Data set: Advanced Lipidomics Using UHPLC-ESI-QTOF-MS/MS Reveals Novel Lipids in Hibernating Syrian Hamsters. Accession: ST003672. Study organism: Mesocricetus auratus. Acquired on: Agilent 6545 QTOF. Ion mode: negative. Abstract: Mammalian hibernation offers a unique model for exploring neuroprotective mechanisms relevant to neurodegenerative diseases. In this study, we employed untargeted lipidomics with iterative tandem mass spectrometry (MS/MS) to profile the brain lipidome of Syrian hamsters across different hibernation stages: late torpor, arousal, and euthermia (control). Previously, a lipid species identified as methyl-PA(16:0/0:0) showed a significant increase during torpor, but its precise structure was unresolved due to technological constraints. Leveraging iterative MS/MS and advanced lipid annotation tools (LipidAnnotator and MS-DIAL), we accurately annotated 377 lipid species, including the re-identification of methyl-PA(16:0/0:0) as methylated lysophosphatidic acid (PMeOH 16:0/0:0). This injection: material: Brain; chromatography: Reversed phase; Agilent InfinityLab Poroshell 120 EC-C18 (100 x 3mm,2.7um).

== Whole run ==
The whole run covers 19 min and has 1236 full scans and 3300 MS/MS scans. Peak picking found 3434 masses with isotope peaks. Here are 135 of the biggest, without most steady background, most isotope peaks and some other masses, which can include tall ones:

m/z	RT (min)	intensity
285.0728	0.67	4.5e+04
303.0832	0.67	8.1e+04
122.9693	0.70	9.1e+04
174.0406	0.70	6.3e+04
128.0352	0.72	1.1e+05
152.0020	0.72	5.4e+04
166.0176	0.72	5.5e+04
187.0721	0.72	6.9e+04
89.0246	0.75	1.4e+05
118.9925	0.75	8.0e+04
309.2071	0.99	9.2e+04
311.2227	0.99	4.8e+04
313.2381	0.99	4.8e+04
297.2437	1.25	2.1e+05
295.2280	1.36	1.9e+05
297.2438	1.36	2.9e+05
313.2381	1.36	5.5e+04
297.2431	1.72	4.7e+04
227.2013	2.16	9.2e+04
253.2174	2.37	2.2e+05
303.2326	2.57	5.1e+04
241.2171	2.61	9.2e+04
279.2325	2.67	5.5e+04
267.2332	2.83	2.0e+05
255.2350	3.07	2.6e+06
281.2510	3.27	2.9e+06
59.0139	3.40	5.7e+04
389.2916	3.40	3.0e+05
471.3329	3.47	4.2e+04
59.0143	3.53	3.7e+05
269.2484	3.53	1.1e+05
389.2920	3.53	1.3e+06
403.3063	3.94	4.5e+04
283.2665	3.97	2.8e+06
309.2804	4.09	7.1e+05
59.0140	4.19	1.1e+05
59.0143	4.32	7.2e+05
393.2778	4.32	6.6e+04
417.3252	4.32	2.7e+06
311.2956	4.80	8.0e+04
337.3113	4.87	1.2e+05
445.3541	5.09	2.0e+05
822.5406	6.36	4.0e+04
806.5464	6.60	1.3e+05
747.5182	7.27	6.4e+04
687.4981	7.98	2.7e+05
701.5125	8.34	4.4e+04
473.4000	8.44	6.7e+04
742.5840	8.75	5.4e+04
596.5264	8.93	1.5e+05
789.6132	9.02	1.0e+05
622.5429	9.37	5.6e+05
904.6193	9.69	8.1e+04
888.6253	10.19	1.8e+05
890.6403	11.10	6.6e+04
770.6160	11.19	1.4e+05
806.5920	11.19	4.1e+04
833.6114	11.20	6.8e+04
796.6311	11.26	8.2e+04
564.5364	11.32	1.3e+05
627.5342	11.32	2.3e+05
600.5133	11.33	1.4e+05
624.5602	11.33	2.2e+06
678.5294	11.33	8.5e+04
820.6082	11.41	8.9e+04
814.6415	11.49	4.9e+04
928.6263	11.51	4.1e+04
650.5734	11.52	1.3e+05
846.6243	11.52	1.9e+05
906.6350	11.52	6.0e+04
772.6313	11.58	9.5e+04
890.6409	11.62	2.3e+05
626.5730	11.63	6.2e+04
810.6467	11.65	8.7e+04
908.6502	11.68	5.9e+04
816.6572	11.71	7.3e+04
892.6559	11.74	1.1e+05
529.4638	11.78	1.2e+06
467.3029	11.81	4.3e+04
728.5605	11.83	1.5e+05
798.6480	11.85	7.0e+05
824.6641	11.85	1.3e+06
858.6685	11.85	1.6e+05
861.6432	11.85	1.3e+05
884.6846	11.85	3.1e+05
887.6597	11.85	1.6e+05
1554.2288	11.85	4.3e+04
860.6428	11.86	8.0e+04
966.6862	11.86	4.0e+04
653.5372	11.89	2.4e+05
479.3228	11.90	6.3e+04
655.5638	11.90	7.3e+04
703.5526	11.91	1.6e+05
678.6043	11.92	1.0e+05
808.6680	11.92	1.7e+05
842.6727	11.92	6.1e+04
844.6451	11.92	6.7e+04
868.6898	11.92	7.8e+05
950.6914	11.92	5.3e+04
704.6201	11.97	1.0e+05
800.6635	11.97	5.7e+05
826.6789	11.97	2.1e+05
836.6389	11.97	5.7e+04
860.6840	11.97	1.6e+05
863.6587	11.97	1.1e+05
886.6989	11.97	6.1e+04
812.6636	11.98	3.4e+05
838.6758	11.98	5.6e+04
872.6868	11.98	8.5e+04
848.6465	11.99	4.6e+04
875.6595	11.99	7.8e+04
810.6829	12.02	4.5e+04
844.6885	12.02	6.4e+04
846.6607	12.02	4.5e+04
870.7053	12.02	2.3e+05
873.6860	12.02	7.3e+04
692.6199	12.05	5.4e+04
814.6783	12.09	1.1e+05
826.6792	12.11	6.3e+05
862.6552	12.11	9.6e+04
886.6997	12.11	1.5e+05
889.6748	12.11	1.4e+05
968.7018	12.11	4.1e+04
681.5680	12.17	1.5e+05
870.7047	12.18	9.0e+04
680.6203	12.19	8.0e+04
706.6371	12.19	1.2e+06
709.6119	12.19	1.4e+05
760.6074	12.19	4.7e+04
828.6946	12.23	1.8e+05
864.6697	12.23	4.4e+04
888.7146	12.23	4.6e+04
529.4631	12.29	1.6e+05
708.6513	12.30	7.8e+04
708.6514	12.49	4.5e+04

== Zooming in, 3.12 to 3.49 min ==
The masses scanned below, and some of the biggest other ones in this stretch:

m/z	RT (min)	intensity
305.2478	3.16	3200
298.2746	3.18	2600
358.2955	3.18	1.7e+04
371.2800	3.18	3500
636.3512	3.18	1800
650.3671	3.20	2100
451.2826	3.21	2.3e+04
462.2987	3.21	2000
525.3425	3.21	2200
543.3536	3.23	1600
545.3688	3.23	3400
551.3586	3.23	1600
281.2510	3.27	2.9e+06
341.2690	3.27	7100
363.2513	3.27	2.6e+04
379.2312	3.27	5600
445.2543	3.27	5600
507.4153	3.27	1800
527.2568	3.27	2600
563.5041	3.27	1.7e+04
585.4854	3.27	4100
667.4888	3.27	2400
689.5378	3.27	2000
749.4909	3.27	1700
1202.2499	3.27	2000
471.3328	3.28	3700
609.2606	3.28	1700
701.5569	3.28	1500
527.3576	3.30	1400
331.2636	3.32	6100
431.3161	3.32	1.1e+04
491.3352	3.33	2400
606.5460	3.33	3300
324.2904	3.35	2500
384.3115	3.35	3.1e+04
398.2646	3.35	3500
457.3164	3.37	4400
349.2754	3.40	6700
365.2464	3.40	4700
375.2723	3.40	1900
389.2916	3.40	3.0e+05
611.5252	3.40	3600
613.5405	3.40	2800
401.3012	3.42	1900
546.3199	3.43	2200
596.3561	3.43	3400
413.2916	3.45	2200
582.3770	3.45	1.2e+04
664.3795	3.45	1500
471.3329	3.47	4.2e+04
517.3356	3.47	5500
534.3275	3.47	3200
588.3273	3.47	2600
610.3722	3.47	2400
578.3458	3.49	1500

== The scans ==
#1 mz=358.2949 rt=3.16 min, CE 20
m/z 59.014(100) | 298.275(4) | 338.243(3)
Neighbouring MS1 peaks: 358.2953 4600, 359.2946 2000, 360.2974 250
Likely Palmitoylethanolamide, CCCCCCCCCCCCCCCC(=O)NCCO or a close isomer (C18H37NO2, [M+CH3COO]-). Another ion of the same compound would help confirm this.
Peak formulas, by exact mass: 298.275: C18H36NO2-; 59.014: C2H3O2-

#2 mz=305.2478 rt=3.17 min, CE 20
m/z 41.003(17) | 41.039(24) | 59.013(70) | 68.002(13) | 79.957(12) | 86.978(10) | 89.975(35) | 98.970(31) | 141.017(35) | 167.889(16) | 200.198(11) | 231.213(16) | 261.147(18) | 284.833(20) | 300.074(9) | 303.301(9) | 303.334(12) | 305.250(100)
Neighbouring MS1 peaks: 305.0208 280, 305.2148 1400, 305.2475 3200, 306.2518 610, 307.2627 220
The ion is C20H33O2-.

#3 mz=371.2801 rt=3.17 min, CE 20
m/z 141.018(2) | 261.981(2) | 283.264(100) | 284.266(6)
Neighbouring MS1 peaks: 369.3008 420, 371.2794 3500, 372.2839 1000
The ion is C21H39O5-. Likely class: Fatty Acyls.
Peak formulas, by exact mass: 283.264: C18H35O2-

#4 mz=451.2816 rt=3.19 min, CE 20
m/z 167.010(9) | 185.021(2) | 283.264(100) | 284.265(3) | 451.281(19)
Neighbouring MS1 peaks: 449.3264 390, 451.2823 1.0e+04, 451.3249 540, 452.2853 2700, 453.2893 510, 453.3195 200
Likely CCCCCCCCCCCCCCCCCC(=O)OCC(O)COP(=O)(O)OC or a close isomer (C22H45O7P, [M-H]-). Likely class: Glycerophospholipids.
Peak formulas, by exact mass: 451.281: precursor; 283.264: C18H35O2-; 167.010: C4H8O5P-

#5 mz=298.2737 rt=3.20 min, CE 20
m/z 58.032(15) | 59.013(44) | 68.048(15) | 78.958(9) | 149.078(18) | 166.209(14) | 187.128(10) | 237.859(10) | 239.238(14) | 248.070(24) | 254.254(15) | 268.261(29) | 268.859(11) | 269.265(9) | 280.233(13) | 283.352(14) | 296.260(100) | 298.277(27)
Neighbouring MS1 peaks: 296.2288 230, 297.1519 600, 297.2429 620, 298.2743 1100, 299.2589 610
Appears at about the same time as scan 1, and together they fit one molecule, C18H37NO2, as [M+CH3COO]- there and [M-H]- here. So this ion is probably C18H36NO2-.

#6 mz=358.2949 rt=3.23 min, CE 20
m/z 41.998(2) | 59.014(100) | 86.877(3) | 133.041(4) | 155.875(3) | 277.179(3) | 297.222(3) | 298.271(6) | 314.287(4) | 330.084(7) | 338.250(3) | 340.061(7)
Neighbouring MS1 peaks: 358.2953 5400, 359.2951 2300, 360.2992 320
Tentatively Palmitoylethanolamide, CCCCCCCCCCCCCCCC(=O)NCCO or a related isomer (C18H37NO2, [M+CH3COO]-). Another ion of the same compound would help confirm this.
Peak formulas, by exact mass: 59.014: C2H3O2-

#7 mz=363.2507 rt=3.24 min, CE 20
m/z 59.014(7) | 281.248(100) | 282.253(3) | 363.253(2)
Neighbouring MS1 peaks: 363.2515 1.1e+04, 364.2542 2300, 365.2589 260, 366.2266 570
C20H36NaO4-; most likely C20H38O4 as [M+Na-2H]-. No structure assigned. Another ion of the same compound would help confirm this.
Peak formulas, by exact mass: 363.253: precursor; 281.248: C18H33O2-; 59.014: C2H3O2-

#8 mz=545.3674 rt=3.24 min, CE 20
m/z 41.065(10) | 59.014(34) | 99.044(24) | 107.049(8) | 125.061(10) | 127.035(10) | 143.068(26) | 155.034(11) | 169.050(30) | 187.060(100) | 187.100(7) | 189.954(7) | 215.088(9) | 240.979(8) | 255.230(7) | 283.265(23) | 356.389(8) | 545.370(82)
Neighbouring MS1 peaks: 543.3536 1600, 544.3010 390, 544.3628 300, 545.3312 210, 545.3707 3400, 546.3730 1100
Fragments with one fitting formula: 125.061 C7H9O2-, 59.014 C2H3O2-. No confident formula. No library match.

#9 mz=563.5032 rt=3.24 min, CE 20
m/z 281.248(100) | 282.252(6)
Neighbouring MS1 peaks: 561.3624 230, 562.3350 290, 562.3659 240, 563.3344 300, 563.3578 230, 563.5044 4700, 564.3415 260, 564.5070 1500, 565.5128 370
The ion is C36H67O4-. Likely class: Fatty Acyls.
Peak formulas, by exact mass: 281.248: C18H33O2-

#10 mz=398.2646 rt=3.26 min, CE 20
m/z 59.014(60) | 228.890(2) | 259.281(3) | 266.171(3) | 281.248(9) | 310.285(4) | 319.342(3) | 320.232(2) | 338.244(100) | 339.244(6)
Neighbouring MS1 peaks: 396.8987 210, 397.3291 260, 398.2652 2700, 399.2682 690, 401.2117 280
Tentative composition C20H36N3O5-.
Peak formulas, by exact mass: 338.244: C18H32N3O3-; 310.285: C18H36N3O-; 281.248: C18H33O2-; 59.014: C2H3O2-

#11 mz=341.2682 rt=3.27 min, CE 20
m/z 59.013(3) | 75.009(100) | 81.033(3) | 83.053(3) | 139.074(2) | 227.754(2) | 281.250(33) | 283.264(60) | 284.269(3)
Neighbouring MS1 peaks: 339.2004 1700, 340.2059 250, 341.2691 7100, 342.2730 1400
Comes out with scan 7, and the two masses fit one molecule, C20H38O4, as [M+Na-2H]- there and [M-H]- here. The ion is then C20H37O4-.
Peak formulas, by exact mass: 283.264: C18H35O2-; 75.009: C2H3O3-

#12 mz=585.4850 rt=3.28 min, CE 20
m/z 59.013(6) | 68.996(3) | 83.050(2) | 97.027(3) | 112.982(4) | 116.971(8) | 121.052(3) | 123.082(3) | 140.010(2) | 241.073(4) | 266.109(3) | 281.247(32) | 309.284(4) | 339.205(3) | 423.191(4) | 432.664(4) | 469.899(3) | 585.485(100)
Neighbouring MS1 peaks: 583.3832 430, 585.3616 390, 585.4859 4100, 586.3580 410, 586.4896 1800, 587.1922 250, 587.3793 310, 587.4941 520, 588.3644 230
The ion is C36H66NaO4-. Another ion of the same compound would help confirm this.
Peak formulas, by exact mass: 585.485: precursor; 281.247: C18H33O2-; 97.027: C3H6NaO2-; 83.050: C5H7O-; 68.996: CH2NaO2-; 59.013: C2H3O2-

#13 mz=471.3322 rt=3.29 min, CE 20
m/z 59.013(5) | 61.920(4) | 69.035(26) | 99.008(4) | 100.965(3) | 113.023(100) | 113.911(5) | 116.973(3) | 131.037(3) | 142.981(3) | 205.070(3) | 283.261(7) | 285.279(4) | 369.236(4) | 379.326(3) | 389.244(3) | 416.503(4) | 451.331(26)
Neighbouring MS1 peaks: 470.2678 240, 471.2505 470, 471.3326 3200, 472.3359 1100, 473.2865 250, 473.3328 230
Fragments with one fitting formula: 113.023 C5H5O3-, 69.035 C4H5O-. No confident formula. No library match.

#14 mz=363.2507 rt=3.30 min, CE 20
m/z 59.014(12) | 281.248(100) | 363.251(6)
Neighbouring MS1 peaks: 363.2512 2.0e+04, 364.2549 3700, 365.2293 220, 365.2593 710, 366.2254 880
C20H36NaO4-; most likely C20H38O4 as [M+Na-2H]-. No structure assigned. Another ion of the same compound would help confirm this.
Peak formulas, by exact mass: 363.251: precursor; 281.248: C18H33O2-; 59.014: C2H3O2-

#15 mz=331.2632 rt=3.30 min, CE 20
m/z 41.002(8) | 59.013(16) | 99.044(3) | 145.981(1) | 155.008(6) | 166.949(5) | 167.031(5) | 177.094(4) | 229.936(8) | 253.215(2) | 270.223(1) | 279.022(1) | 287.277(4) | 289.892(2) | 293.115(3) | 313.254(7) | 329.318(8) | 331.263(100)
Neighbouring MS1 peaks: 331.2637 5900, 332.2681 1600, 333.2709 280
C22H35O2-; most likely C22H36O2 as [M-H]-. No structure assigned.

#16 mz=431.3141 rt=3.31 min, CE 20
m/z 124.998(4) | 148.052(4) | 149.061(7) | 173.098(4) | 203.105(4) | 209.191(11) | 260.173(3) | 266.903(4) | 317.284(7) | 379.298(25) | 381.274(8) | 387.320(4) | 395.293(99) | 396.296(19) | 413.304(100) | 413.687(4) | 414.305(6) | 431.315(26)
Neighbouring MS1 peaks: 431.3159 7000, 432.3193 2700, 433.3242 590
Precursor loses H2O to 413.304, 2 H2O to 395.293. Formula candidates: C27H43O4- 0.85. The first would be C27H44O4 as [M-H]-. Under C27H43O4-: peaks explained: 413.304 C27H41O3-, 395.293 C27H39O2-, 317.284 C22H37O-, 209.191 C14H25O-, 149.061 C9H9O2-. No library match.

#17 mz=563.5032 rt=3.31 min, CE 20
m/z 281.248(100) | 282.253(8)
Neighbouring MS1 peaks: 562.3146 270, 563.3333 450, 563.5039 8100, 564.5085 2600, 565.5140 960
The ion is C36H67O4-. Likely class: Fatty Acyls.
Peak formulas, by exact mass: 281.248: C18H33O2-

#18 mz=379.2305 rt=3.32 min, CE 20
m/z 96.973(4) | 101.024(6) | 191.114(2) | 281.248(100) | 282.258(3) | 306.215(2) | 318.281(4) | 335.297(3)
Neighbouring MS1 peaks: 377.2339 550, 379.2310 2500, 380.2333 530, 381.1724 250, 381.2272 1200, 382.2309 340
Fragments with one fitting formula: 101.024 C4H5O3-. Formula candidates: C22H35O3S- 0.23. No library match.

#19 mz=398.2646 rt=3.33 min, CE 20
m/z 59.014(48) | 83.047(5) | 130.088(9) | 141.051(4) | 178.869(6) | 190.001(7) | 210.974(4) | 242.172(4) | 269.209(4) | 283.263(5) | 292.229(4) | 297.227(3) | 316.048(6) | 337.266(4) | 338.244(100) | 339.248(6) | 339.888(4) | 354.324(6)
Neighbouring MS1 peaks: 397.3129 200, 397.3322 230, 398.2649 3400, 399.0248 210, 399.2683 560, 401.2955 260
Tentative composition C20H36N3O5-.
Peak formulas, by exact mass: 338.244: C18H32N3O3-; 292.229: C18H30NO2-; 283.263: C18H35O2-; 130.088: C6H12NO2-; 59.014: C2H3O2-

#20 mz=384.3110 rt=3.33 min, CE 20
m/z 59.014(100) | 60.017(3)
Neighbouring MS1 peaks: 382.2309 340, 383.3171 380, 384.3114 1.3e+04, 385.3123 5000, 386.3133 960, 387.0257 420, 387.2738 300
The ion is C22H42NO4-.
Peak formulas, by exact mass: 59.014: C2H3O2-
Ranked candidates for C22H43NO4 [M-H]-: [(2R,3S)-2-acetamido-1-hydroxyoctadecan-3-yl] acetate, CCCCCCCCCCCCCCCC(OC(C)=O)C(CO)NC(C)=O (0.14); 1,2-diacetylsphingosine, CCCCCCCCCCCCCCCC(O)C(COC(C)=O)NC(C)=O (0.06); none of these (0.80)

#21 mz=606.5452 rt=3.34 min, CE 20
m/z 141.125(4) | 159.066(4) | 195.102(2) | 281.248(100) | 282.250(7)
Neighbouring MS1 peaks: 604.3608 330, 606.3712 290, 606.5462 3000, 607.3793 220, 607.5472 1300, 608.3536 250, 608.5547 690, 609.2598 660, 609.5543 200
Tentative composition C38H72NO4-.
Peak formulas, by exact mass: 281.248: C18H33O2-

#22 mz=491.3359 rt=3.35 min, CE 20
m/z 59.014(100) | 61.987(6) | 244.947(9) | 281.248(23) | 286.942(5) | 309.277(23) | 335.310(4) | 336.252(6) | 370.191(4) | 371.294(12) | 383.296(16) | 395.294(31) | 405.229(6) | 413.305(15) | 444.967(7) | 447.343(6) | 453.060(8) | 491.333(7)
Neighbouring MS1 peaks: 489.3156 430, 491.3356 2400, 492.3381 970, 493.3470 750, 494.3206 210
Tentative composition C29H47O6-.
Peak formulas, by exact mass: 491.333: precursor; 413.305: C27H41O3-; 405.229: C23H33O6-; 395.294: C27H39O2-; 383.296: C26H39O2-; 371.294: C25H39O2-; 281.248: C18H33O2-; 59.014: C2H3O2-

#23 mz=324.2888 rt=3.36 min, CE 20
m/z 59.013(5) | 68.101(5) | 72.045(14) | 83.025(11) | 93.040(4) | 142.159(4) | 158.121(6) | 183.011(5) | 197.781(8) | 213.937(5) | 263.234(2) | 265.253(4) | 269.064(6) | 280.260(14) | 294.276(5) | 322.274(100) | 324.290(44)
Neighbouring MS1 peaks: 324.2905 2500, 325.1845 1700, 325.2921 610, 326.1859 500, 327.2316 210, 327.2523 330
Tentative composition C20H38NO2-.

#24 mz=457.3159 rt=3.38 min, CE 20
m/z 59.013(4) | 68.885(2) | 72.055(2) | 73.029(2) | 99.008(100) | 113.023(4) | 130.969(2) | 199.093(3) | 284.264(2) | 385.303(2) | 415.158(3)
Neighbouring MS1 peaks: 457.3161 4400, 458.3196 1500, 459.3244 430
Tentative composition C25H45O7-.
Peak formulas, by exact mass: 99.008: C4H3O3-

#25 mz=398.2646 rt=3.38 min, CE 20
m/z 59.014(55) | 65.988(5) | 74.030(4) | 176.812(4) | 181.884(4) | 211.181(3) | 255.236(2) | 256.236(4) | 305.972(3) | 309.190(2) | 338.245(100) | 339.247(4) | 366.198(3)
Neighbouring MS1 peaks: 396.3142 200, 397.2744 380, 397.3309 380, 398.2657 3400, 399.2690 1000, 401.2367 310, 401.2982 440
Fragments with one fitting formula: 59.014 C2H3O2-. Formula candidates: C20H36N3O5- 0.31. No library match.

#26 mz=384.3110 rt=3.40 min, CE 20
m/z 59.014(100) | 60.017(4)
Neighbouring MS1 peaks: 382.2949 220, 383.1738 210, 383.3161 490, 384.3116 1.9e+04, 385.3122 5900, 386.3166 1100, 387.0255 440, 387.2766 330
Tentative composition C22H42NO4-.
Peak formulas, by exact mass: 59.014: C2H3O2-

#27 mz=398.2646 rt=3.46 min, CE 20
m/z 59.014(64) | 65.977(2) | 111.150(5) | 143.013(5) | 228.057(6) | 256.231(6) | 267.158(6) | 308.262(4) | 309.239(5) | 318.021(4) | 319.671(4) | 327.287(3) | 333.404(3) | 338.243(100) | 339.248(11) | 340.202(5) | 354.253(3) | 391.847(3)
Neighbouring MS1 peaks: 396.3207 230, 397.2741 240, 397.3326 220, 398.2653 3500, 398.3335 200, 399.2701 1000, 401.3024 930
Precursor loses C2H4O2 to 338.243. Fragments with one fitting formula: 59.014 C2H3O2-. Formula candidates: C20H36N3O5- 0.49. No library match.

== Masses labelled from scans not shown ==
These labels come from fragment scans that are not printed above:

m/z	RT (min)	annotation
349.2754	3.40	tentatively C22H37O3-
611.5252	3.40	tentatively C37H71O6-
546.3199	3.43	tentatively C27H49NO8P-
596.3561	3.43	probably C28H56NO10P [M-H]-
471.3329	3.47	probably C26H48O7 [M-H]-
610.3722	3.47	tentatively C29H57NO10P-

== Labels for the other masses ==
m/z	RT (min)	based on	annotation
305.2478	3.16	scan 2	probably C20H33O2-
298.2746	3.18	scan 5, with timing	probably [M-H]- of the molecule that gives 358.2955 (likely Palmitoylethanolamide or an isomer)
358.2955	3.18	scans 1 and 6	likely Palmitoylethanolamide or an isomer, C18H37NO2 [M+CH3COO]-
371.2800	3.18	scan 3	C21H39O5-
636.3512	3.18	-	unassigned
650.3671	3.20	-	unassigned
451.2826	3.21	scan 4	likely CCCCCCCCCCCCCCCCCC(=O)OCC(O)COP(=O)(O)OC or an isomer, C22H45O7P [M-H]-
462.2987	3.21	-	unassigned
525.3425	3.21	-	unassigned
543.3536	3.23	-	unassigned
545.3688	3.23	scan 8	unassigned
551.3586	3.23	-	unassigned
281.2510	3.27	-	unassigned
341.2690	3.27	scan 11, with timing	probably [M-H]- of the molecule that gives 363.2513 (C20H38O4)
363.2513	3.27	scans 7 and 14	probably C20H38O4 [M+Na-2H]-
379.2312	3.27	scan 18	unassigned
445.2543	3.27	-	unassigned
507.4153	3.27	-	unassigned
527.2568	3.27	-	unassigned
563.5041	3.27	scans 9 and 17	C36H67O4-
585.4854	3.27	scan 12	probably C36H66NaO4-
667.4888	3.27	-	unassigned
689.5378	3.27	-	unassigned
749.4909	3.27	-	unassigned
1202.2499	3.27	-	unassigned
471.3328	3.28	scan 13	unassigned
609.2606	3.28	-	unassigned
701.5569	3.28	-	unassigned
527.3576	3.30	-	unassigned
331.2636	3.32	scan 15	probably C22H36O2 [M-H]-
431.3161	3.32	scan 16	unassigned
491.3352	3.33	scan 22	tentatively C29H47O6-
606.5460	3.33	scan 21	tentatively C38H72NO4-
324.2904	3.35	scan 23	tentatively C20H38NO2-
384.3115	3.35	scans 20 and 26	C22H42NO4-
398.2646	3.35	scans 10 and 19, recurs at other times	tentatively C20H36N3O5- (perhaps background, or a peak's tail)
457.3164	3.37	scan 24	tentatively C25H45O7-
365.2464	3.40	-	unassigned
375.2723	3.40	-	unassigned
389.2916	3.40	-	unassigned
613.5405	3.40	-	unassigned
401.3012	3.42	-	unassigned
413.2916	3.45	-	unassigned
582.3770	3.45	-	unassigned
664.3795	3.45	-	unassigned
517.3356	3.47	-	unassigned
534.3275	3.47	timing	probably [M+NO3]- of the molecule that gives 471.3329 (C26H48O7)
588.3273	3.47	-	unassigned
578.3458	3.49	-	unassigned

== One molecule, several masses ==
- At 3.18 min, 2 masses probably come from one molecule, likely Palmitoylethanolamide or an isomer (C18H37NO2): 358.2955 [M+CH3COO]- and 298.2746 [M-H]-.
- At 3.27 min, 2 masses probably come from one molecule, C20H38O4: 363.2513 [M+Na-2H]- and 341.2690 [M-H]-.
- At 3.47 min, 2 masses probably come from one molecule, C26H48O7: 471.3329 [M-H]- and 534.3275 [M+NO3]-.